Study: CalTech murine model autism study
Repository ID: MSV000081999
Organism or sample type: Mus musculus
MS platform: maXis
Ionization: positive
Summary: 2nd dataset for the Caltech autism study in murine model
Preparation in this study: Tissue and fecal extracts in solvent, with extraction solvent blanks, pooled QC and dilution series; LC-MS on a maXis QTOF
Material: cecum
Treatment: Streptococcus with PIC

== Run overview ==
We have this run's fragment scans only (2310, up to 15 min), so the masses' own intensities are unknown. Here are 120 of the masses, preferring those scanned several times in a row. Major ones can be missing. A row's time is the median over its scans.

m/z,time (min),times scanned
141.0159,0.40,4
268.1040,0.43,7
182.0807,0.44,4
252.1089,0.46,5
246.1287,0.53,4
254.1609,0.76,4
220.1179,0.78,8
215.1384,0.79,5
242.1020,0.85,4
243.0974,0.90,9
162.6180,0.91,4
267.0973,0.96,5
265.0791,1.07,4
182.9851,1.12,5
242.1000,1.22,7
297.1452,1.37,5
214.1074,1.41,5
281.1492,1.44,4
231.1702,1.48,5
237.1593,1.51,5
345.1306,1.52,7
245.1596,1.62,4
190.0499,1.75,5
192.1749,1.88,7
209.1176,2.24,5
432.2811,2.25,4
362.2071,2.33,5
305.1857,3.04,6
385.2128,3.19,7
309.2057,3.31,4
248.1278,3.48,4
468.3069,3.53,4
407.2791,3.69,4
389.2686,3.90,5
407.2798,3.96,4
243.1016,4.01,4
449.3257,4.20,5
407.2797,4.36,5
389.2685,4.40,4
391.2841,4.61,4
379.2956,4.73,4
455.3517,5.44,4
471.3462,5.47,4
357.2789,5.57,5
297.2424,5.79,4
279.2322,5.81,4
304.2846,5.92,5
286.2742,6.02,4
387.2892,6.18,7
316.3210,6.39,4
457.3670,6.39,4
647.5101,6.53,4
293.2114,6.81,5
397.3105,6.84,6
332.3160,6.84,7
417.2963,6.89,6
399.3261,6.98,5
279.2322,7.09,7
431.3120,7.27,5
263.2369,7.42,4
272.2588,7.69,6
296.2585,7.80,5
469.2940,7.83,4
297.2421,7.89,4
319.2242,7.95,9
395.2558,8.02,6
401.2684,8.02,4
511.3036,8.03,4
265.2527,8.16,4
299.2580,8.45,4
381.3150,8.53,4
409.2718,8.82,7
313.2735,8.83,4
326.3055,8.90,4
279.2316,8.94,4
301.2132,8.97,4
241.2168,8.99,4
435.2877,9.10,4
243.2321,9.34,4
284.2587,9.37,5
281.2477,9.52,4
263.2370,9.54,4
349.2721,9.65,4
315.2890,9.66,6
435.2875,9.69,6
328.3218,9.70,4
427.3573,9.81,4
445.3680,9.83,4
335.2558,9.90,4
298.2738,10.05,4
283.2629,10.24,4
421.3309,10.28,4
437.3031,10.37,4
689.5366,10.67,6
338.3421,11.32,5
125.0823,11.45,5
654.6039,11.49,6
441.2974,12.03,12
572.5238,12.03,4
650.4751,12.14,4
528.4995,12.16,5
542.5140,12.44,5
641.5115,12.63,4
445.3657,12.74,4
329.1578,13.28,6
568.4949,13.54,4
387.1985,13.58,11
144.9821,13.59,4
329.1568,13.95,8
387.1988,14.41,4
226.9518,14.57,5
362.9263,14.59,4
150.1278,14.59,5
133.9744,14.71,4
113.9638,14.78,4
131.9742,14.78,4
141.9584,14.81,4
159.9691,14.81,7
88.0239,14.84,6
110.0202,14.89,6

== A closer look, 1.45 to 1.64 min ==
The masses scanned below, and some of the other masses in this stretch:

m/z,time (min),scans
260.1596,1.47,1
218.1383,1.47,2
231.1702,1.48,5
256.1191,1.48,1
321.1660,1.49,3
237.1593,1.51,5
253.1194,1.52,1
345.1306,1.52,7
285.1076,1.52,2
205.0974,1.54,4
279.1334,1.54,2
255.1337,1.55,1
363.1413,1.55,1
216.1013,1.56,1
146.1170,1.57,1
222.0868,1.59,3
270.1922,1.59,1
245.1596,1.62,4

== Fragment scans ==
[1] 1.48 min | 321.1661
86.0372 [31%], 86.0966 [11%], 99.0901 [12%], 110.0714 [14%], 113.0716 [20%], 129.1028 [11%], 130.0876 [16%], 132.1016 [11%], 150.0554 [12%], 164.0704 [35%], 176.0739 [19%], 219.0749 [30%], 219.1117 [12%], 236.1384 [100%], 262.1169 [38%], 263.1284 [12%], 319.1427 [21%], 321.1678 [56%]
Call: Small ions: 130.0876 C6H12NO2+, 113.0716 C5H9N2O+, 86.0966 C5H12N+. Formula candidates: C13H25N2O7+, score 0.14.

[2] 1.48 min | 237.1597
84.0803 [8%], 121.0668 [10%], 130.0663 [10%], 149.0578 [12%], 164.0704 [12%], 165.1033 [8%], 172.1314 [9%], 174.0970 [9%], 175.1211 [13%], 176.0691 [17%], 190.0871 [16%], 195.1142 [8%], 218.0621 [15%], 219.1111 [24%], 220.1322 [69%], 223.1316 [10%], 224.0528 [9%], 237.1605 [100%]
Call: The ion is C13H21N2O2+.

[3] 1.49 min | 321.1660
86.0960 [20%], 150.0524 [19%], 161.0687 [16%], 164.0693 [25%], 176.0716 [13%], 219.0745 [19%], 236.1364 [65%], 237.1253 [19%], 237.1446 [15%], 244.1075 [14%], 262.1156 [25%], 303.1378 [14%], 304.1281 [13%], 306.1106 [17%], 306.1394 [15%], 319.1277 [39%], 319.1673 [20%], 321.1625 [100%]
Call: Small ions: 86.0960 C5H12N+.

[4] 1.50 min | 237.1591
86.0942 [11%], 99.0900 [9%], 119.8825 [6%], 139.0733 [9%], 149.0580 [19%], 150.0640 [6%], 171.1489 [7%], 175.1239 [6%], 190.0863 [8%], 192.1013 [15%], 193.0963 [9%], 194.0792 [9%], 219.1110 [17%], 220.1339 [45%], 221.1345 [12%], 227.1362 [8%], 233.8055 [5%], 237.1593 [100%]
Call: Tentative composition C13H21N2O2+.

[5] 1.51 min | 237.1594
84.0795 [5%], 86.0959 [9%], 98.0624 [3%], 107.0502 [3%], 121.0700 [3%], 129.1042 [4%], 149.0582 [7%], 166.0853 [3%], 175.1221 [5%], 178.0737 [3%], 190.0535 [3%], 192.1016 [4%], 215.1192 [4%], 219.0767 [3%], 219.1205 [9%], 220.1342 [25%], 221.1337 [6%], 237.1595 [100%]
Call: C13H21N2O2+; most likely C13H20N2O2 as [M+H]+. No structure assigned. Confidence 0.79.
Peaks:
  84.0795 C5H10N+
  86.0959 C5H12N+
  107.0502 C7H7O+
  166.0853 C9H12NO2+
  175.1221 C11H15N2+
  192.1016 C11H14NO2+
  220.1342 C13H18NO2+
  237.1595 C13H21N2O2+ precursor

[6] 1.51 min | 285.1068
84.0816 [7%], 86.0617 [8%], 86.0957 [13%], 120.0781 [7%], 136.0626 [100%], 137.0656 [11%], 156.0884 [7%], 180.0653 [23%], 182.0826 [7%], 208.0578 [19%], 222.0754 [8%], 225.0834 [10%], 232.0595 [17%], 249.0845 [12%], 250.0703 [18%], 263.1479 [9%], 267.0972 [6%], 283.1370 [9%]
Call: Losses from the precursor: H2O + NH3 to 250.0703, 2 H2O to 249.0845. Formula candidates: C12H17N2O6+, score 0.56. If right, neutral C12H16N2O6, [M+H]+. If C12H17N2O6+: fragments: 267.0972 C12H15N2O5+, 250.0703 C12H12NO5+, 232.0595 C12H10NO4+, 222.0754 C11H12NO4+, 182.0826 C9H12NO3+, 180.0653 C9H10NO3+, 86.0957 C5H12N+, 84.0816 C5H10N+.

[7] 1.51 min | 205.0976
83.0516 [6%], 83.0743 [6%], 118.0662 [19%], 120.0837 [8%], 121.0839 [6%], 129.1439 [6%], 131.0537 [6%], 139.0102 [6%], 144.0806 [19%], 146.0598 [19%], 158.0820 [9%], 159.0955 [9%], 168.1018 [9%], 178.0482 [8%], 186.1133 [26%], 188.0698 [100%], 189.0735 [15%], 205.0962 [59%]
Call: C11H13N2O2+; most likely C11H12N2O2 as [M+H]+. No structure assigned. Confidence 0.93.
Ranked candidates for C11H12N2O2 [M+H]+:
  Tryptophan, NC(Cc1c[nH]c2ccccc12)C(=O)O: 25%
  2-(1H-indol-3-ylmethylamino)acetic acid, O=C(O)CNCc1c[nH]c2ccccc12: 14%
  something else: 61%
Peaks:
  118.0662 C8H8N+
  144.0806 C10H10N+
  146.0598 C9H8NO+
  188.0698 C11H10NO2+
  205.0962 C11H13N2O2+ precursor

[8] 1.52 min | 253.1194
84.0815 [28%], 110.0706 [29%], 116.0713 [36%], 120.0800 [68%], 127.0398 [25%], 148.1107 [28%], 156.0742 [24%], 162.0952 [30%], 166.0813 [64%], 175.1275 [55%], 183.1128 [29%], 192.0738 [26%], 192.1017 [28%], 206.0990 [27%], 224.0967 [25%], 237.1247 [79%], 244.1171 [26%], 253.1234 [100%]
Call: Small ions: 116.0713 C5H10NO2+, 84.0815 C5H10N+.

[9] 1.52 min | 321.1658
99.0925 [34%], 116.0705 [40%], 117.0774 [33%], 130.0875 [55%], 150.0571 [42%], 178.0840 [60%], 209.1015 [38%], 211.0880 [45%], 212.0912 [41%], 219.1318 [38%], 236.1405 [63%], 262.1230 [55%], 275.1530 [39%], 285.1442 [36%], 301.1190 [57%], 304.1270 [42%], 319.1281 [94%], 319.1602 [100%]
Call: Losses from the precursor: 2 H2O to 285.1442. Small ions: 130.0875 C6H12NO2+, 116.0705 C5H10NO2+, 99.0925 C5H11N2+.

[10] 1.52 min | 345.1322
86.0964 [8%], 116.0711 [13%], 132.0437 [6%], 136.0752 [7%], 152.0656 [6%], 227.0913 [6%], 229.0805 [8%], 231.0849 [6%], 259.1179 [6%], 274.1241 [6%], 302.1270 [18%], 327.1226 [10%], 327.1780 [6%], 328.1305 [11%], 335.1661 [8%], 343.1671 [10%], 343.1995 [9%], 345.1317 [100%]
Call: Losses from the precursor: H2O to 327.1226, HNCO to 302.1270. Small ions: 116.0711 C5H10NO2+, 86.0964 C5H12N+.

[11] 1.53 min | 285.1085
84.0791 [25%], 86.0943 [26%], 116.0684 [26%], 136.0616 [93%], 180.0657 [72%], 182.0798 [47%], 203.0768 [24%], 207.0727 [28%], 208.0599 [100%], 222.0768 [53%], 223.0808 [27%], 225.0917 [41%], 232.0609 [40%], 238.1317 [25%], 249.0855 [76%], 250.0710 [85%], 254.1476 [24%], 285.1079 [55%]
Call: Tentative composition C12H17N2O6+. Confidence 0.63.
Peaks:
  136.0616 C4H10NO4+
  180.0657 C9H10NO3+
  182.0798 C9H12NO3+
  208.0599 C10H10NO4+
  222.0768 C11H12NO4+
  232.0609 C12H10NO4+
  249.0855 C12H13N2O4+
  250.0710 C12H12NO5+
  285.1079 C12H17N2O6+ precursor

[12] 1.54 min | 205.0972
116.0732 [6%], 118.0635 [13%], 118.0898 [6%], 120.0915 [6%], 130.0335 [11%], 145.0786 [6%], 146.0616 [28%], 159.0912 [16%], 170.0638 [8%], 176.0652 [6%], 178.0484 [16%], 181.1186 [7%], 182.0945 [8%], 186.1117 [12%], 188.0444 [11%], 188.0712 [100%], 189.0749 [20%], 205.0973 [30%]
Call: C11H13N2O2+; most likely C11H12N2O2 as [M+H]+. No structure assigned. Confidence 0.91.
Ranked candidates for C11H12N2O2 [M+H]+:
  Tryptophan, NC(Cc1c[nH]c2ccccc12)C(=O)O: 19%
  2-(1H-indol-3-ylmethylamino)acetic acid, O=C(O)CNCc1c[nH]c2ccccc12: 4%
  something else: 77%
Peaks:
  159.0912 C10H11N2+
  188.0712 C11H10NO2+
  205.0973 C11H13N2O2+ precursor

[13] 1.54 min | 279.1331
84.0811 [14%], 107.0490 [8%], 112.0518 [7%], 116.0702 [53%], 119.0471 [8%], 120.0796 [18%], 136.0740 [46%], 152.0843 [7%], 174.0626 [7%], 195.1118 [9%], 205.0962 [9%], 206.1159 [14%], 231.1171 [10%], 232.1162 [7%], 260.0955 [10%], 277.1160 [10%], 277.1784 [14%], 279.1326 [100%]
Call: Tentatively tyrosyl-proline, NC(Cc1ccc(O)cc1)C(=O)N1CCCC1C(=O)O or a related isomer (C14H18N2O4, [M+H]+). Confidence 0.58.
Ranked candidates for C14H18N2O4 [M+H]+:
  tyrosyl-proline, NC(Cc1ccc(O)cc1)C(=O)N1CCCC1C(=O)O: 20%
  something else: 80%
Peaks:
  84.0811 C5H10N+
  107.0490 C7H7O+
  116.0702 C5H10NO2+
  120.0796 C8H10N+
  195.1118 C10H15N2O2+
  205.0962 C11H13N2O2+
  279.1326 C14H19N2O4+ precursor

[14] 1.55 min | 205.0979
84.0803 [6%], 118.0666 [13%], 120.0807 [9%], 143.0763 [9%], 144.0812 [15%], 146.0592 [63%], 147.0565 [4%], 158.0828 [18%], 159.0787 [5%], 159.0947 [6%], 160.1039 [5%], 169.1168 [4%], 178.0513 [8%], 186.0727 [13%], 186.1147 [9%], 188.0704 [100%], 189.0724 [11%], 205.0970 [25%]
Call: C11H13N2O2+; most likely C11H12N2O2 as [M+H]+. No structure assigned. This scan alone may not settle the call. Confidence 0.86.
Ranked candidates for C11H12N2O2 [M+H]+:
  Tryptophan, NC(Cc1c[nH]c2ccccc12)C(=O)O: 23%
  2-(1H-indol-3-ylmethylamino)acetic acid, O=C(O)CNCc1c[nH]c2ccccc12: 12%
  something else: 65%
Peaks:
  84.0803 C5H10N+
  120.0807 C8H10N+
  144.0812 C10H10N+
  146.0592 C9H8NO+
  147.0565 C8H7N2O+
  188.0704 C11H10NO2+
  205.0970 C11H13N2O2+ precursor

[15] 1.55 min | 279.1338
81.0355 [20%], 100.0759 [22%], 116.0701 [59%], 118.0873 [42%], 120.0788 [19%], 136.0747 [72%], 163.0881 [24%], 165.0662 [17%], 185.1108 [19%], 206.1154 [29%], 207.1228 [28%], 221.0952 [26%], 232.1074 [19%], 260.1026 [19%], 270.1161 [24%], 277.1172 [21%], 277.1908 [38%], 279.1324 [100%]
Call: Tentative composition C14H19N2O4+. This spectrum alone may not be enough to confirm it.

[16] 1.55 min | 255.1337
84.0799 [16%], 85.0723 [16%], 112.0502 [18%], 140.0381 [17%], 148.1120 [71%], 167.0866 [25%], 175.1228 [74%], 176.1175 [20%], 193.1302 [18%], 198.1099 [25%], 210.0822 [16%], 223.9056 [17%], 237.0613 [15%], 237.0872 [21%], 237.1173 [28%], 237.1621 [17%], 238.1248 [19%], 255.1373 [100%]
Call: Small ions: 148.1120 C10H14N+, 84.0799 C5H10N+.

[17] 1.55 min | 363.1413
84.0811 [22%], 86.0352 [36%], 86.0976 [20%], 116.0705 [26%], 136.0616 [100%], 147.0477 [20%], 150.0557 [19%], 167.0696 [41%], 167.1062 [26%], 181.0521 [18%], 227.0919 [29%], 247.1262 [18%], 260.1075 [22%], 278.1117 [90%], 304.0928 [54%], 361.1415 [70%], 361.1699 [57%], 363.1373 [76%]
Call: Small ions: 116.0705 C5H10NO2+, 86.0976 C5H12N+, 84.0811 C5H10N+.

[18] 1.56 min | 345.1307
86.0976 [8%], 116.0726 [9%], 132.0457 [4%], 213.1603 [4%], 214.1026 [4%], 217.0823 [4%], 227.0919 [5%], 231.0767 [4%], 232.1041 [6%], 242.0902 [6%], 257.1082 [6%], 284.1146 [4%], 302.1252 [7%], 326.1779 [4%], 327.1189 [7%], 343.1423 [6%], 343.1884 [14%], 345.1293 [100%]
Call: Losses from the precursor: H2O to 327.1189, HNCO to 302.1252. Small ions: 86.0976 C5H12N+.

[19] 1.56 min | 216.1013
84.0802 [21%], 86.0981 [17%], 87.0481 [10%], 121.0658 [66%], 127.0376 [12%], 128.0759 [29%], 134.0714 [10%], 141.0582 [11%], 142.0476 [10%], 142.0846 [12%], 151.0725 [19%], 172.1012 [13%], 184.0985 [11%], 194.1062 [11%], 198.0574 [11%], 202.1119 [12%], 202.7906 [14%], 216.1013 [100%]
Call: Tentative composition C13H14NO2+.

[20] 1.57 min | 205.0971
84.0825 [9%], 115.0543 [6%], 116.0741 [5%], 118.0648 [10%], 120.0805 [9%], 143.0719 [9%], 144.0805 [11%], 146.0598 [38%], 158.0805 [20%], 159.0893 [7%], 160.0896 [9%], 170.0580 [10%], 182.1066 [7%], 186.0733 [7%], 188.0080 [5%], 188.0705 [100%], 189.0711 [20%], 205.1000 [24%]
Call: [M+H]+ of C11H12N2O2, probably Tryptophan, NC(Cc1c[nH]c2ccccc12)C(=O)O. Confidence 0.80.
Ranked candidates for C11H12N2O2 [M+H]+:
  Tryptophan, NC(Cc1c[nH]c2ccccc12)C(=O)O: 80%
  something else: 20%
Peaks:
  115.0543 C9H7+
  118.0648 C8H8N+ from *c1c[nH]c2ccccc12
  120.0805 C8H10N+
  144.0805 C10H10N+
  146.0598 C9H8NO+
  188.0705 C11H10NO2+

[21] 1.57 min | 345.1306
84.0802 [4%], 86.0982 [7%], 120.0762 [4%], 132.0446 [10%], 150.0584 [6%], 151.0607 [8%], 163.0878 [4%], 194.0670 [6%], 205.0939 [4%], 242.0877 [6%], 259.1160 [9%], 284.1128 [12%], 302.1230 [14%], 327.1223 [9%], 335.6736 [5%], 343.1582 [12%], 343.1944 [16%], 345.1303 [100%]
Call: Losses from the precursor: H2O to 327.1223. Small ions: 84.0802 C5H10N+.

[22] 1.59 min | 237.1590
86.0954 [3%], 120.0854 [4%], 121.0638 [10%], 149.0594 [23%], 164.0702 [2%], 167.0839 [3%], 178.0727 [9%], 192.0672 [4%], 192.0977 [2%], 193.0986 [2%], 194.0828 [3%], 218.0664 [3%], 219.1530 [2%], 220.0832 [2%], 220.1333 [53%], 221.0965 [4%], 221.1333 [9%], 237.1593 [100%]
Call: C13H21N2O2+; most likely C13H20N2O2 as [M+H]+. No structure assigned. Confidence 0.81.
Ranked candidates for C13H20N2O2 [M+H]+:
  N-(4-aminobutyl)-3-(2-hydroxyphenyl)propanamide, NCCCCNC(=O)CCc1ccccc1O: 31%
  N-(4-aminobutyl)-3-(4-hydroxyphenyl)propanimidic acid, NCCCCNC(=O)CCc1ccc(O)cc1: 9%
  something else: 60%
Peaks:
  86.0954 C5H12N+
  121.0638 C8H9O+
  149.0594 C9H9O2+
  164.0702 C9H10NO2+
  193.0986 C10H13N2O2+
  220.1333 C13H18NO2+
  237.1593 C13H21N2O2+ precursor

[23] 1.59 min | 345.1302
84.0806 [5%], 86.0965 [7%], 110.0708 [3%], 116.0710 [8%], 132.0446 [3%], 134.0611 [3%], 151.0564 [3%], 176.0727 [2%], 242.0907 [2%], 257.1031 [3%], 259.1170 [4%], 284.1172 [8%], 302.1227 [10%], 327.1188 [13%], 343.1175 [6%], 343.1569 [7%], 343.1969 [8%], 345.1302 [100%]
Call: Tentative composition C14H21N2O8+. This spectrum alone may not be enough to confirm it. Confidence 0.51.
Ranked candidates for C14H17NO8 [M+NH4]+:
  HBOA + O-Hex, O=C1Nc2ccccc2OC1OC1OC(CO)C(O)C(O)C1O: 10%
  O=C1Oc2ccccc2NC1OC1OC(CO)C(O)C(O)C1O: 3%
  O=C1C(OC2OC(CO)C(O)C(O)C2O)c2ccccc2N1O (in silico): 3%
  something else: 84%
Peaks:
  84.0806 C5H10N+
  86.0965 C5H12N+
  116.0710 C5H10NO2+
  132.0446 C8H6NO+
  134.0611 C8H8NO+
  257.1031 C12H17O6+
  259.1170 C12H19O6+
  302.1227 C13H20NO7+
  327.1188 C14H19N2O7+
  345.1302 C14H21N2O8+ precursor

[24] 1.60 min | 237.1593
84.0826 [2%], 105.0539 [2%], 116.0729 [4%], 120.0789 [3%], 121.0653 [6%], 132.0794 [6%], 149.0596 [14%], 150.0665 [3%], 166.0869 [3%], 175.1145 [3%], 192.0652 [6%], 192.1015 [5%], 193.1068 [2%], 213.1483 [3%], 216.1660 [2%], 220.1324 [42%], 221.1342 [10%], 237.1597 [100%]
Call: [M+H]+ of C13H20N2O2; best candidate, uncertain: N-(4-aminobutyl)-3-(2-hydroxyphenyl)propanamide, NCCCCNC(=O)CCc1ccccc1O. This scan alone may not settle the call. Confidence 0.57.
Ranked candidates for C13H20N2O2 [M+H]+:
  N-(4-aminobutyl)-3-(2-hydroxyphenyl)propanamide, NCCCCNC(=O)CCc1ccccc1O: 57%
  N-(4-aminobutyl)-3-(4-hydroxyphenyl)propanimidic acid, NCCCCNC(=O)CCc1ccc(O)cc1: 4%
  something else: 39%
Peaks:
  121.0653 C8H9O+
  149.0596 C9H9O2+
  166.0869 C9H12NO2+
  192.1015 C11H14NO2+
  220.1324 C13H18NO2+
  237.1597 C13H21N2O2+ precursor

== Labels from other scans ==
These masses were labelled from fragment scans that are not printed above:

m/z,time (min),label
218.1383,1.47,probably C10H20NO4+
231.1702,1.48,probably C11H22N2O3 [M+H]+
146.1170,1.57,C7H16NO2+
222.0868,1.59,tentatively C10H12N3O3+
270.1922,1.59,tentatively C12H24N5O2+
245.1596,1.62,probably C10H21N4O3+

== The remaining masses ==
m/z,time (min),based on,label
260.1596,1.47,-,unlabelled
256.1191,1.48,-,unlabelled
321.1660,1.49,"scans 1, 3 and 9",unlabelled
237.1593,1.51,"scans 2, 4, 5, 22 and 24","tentatively N-(4-aminobutyl)-3-(2-hydroxyphenyl)propanamide, C13H20N2O2 [M+H]+"
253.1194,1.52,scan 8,unlabelled
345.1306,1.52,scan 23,tentatively C14H21N2O8+
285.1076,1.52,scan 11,tentatively C12H17N2O6+
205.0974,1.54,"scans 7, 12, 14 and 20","likely Tryptophan, C11H12N2O2 [M+H]+"
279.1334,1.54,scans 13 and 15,"tentatively tyrosyl-proline or an isomer, C14H18N2O4 [M+H]+"
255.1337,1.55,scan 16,unlabelled
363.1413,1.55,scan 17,unlabelled
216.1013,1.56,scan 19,tentatively C13H14NO2+